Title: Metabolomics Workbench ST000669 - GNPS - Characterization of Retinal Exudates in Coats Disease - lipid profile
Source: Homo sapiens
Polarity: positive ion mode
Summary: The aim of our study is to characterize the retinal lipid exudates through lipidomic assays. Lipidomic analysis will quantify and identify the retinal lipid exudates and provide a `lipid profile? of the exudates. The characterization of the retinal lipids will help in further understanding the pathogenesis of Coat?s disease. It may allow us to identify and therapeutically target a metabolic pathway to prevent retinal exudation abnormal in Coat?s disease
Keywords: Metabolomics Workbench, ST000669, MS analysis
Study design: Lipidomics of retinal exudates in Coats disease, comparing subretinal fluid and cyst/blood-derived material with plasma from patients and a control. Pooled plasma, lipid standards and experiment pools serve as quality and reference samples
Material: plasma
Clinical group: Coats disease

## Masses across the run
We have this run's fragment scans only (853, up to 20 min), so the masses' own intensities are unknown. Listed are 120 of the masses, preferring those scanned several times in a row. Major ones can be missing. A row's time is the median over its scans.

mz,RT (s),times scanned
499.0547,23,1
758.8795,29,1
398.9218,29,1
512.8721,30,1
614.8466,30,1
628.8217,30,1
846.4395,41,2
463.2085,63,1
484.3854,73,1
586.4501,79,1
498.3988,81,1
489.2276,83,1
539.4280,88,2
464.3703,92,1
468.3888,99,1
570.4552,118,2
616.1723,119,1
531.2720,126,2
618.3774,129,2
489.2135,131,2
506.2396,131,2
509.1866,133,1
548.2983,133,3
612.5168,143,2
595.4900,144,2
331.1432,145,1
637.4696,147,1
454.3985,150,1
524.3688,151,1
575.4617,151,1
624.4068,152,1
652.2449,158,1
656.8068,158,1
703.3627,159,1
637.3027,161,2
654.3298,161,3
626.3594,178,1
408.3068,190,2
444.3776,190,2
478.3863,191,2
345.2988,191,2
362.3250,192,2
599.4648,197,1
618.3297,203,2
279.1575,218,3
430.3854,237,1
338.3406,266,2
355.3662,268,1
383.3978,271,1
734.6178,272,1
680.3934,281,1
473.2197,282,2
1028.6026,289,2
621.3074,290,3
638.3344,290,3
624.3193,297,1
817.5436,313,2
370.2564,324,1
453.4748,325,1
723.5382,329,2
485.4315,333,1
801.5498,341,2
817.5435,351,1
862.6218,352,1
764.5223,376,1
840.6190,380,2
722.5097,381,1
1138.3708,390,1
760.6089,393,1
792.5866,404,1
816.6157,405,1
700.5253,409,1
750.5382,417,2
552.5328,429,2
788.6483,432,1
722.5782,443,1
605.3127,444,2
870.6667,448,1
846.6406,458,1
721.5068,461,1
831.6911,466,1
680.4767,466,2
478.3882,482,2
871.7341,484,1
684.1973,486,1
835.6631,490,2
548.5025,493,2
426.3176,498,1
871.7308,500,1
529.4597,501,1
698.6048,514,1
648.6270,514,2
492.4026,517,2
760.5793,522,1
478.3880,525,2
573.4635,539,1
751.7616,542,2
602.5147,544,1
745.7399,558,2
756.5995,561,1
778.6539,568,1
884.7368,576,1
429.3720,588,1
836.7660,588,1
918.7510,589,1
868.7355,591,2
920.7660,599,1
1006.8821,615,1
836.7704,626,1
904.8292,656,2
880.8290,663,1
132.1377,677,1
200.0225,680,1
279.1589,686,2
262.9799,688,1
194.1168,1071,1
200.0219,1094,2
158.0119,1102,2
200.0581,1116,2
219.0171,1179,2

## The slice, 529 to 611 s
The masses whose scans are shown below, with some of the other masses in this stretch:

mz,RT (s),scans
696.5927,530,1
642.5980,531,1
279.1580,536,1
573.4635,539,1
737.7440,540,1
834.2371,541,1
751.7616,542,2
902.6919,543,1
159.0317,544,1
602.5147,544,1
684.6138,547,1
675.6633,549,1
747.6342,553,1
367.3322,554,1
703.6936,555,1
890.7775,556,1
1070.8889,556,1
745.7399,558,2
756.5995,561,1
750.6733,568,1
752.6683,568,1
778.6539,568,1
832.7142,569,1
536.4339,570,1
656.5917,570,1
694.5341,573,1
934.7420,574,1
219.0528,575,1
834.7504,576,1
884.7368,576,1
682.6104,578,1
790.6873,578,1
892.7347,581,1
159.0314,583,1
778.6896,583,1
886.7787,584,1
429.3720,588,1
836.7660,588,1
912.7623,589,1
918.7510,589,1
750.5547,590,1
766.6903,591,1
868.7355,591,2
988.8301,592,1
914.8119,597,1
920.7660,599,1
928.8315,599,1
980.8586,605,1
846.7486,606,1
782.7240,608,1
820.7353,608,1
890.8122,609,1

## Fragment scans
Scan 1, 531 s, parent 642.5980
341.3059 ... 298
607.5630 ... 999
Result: Tentative composition C39H80NO5+.
Peaks:
341.3059 C21H41O3+
607.5630 C39H75O4+ (loss of H2O + NH3)

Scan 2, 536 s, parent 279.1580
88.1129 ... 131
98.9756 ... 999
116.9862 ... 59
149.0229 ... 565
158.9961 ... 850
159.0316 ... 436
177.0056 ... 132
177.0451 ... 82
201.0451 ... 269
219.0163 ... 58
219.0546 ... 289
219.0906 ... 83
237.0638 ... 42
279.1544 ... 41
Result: Likely calcium adduct ion: CaC10H27N2O4+. Confidence 0.73.

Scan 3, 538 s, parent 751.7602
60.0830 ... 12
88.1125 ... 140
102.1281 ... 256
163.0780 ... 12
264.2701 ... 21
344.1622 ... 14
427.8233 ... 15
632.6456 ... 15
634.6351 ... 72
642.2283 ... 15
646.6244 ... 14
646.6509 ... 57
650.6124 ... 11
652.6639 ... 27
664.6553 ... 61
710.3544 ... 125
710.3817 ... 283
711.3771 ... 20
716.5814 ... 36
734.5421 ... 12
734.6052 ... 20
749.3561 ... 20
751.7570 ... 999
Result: Small ions: 102.1281 C6H16N+, 88.1125 C5H14N+.

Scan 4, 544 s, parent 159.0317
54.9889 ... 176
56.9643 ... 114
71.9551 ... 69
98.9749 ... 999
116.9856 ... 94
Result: Likely inorganic or metal-containing ion. Confidence 0.80.

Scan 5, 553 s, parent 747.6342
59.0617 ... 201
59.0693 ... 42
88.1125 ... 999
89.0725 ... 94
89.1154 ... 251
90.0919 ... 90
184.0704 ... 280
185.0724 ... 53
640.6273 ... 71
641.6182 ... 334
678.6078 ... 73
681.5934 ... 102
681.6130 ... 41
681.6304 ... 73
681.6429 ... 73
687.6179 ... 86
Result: Small ions: 90.0919 C4H12NO+, 88.1125 C5H14N+.

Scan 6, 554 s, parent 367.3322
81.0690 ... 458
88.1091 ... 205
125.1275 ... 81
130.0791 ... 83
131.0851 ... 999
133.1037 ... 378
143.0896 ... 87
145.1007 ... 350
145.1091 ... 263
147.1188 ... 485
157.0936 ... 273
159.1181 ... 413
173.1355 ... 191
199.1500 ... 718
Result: Small ions: 145.1007 C11H13+, 131.0851 C10H11+, 81.0690 C6H9+.

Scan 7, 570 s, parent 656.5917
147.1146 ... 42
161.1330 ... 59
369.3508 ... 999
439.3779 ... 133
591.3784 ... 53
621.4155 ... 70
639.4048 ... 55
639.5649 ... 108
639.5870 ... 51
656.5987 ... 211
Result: Mass differences fit NH3 to 639.5649. Small ions: 161.1330 C12H17+.

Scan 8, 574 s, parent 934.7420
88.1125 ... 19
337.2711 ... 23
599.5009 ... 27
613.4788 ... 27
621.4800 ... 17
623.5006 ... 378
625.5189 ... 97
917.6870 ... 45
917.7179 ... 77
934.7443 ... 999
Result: Ion C59H100NO7+, likely [M+NH4]+ of C59H96O7; structure open. Confidence 0.87. Likely class: Glycerolipids.
Peaks:
337.2711 C21H37O3+
599.5009 C39H67O4+
613.4788 C39H65O5+
623.5006 C41H67O4+
625.5189 C41H69O4+
917.7179 C59H97O7+ (loss of NH3)
934.7443 C59H100NO7+ precursor

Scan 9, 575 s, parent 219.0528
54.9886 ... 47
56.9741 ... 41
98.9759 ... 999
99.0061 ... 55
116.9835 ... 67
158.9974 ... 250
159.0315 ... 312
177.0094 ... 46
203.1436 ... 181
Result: Likely metal adduct ion. Confidence 0.60.

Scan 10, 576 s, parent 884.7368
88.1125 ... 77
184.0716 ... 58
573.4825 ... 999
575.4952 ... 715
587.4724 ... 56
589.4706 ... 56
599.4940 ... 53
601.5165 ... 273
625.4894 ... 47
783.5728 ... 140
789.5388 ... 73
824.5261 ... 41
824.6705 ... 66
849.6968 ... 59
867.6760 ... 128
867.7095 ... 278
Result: Mass differences fit NH3 to 867.7095. Small ions: 88.1125 C5H14N+.

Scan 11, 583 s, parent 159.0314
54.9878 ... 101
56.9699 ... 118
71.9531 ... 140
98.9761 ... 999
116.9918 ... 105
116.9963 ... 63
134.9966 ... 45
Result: Likely inorganic or metal-containing ion. Confidence 0.80.

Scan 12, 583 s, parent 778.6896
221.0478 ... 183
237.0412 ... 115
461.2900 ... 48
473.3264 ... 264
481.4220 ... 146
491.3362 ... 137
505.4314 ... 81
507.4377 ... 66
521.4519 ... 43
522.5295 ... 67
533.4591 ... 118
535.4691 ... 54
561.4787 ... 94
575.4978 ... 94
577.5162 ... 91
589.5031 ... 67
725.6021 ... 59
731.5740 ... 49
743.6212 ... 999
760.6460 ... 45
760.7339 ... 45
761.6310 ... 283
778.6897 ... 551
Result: Composition C48H92NO6+; not identified further. This scan alone may not settle the call.

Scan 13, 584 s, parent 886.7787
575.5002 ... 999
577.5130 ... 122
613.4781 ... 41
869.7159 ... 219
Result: No confident match or formula.

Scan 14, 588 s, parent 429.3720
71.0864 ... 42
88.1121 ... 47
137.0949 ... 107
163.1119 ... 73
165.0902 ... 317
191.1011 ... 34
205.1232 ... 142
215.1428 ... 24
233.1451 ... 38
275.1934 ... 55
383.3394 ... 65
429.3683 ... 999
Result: Small ions: 163.1119 C11H15O+, 88.1121 C5H14N+, 71.0864 C5H11+.

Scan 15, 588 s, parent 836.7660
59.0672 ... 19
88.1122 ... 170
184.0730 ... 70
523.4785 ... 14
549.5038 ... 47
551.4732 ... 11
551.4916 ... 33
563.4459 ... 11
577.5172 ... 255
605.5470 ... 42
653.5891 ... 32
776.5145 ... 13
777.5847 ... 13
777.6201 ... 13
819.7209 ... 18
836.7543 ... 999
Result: Tentative composition C52H102NO6+. Confidence 0.85.
Peaks:
577.5172 C37H69O4+
605.5470 C39H73O4+

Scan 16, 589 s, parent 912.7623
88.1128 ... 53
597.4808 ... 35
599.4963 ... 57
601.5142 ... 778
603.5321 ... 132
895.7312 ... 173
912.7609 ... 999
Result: Tentative composition C57H102NO7+.
Peaks:
601.5142 C39H69O4+
603.5321 C39H71O4+
895.7312 C57H99O7+ (loss of NH3)
912.7609 C57H102NO7+ precursor

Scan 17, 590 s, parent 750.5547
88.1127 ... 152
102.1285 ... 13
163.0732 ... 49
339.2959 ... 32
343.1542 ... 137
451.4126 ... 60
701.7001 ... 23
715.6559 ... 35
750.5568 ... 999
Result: Small ions: 102.1285 C6H16N+, 88.1127 C5H14N+.

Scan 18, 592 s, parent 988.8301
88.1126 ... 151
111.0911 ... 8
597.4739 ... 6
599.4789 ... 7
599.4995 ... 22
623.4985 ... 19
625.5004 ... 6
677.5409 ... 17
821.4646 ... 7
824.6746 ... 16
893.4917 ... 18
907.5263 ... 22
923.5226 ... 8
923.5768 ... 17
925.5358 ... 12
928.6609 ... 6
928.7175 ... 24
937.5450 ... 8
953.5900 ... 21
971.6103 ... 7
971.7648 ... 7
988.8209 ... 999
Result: Small ions: 111.0911 C6H11N2+, 88.1126 C5H14N+.

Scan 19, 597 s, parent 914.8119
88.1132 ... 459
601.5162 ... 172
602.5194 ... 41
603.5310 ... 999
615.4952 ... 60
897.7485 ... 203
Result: Tentative composition C58H108NO6+. This spectrum alone may not be enough to confirm it. Confidence 0.65.
Peaks:
601.5162 C39H69O4+
603.5310 C39H71O4+
615.4952 C39H67O5+

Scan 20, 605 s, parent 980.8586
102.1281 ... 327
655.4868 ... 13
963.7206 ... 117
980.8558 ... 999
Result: Tentative composition C63H114NO6+. This scan alone may not settle the call. Confidence 0.75.

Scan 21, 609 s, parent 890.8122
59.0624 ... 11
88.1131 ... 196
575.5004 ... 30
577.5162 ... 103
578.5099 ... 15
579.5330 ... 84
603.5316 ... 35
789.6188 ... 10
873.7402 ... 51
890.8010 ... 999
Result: Composition C56H108NO6+; not identified further. Confidence 0.96. Likely class: Glycerolipids. This scan alone may not settle the call.
Peaks:
575.5004 C37H67O4+
577.5162 C37H69O4+
578.5099 C36H68NO4+
579.5330 C37H71O4+
603.5316 C39H71O4+

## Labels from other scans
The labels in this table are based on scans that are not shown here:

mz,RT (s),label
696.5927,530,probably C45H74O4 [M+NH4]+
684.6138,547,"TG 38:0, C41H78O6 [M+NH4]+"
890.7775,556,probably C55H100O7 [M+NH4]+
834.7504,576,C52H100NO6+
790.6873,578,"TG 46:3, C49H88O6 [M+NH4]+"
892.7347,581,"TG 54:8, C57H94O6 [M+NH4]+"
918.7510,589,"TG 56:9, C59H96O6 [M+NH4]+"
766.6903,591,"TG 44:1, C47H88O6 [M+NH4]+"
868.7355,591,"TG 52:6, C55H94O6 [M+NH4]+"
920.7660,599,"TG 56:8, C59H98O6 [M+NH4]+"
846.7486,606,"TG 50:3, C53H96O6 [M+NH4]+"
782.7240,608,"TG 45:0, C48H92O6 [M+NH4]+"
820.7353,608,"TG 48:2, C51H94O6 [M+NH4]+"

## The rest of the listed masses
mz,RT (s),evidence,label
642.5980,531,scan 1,tentatively C39H80NO5+
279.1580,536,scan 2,probably a calcium adduct ion
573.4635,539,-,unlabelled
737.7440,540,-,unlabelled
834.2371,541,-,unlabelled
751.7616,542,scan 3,unlabelled
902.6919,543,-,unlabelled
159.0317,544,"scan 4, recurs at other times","probably an inorganic or metal-containing ion (perhaps background, or a peak's tail)"
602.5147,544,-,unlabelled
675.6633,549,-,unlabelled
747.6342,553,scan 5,unlabelled
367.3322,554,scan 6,unlabelled
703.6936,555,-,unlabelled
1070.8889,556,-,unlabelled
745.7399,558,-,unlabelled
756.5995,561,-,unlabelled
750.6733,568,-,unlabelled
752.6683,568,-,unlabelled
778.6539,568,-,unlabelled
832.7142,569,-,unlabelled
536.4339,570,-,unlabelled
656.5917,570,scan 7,unlabelled
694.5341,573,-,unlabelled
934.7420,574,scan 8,probably C59H96O7 [M+NH4]+
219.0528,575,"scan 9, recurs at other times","probably a metal adduct ion (perhaps background, or a peak's tail)"
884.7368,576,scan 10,unlabelled
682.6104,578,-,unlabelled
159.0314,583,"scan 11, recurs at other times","probably an inorganic or metal-containing ion (perhaps background, or a peak's tail)"
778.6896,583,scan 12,probably C48H92NO6+
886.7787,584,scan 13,unlabelled
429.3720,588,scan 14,unlabelled
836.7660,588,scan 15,tentatively C52H102NO6+
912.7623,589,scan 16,tentatively C57H102NO7+
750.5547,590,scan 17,unlabelled
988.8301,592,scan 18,unlabelled
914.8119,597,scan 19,tentatively C58H108NO6+
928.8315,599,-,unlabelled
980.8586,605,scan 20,tentatively C63H114NO6+
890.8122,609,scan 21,probably C56H108NO6+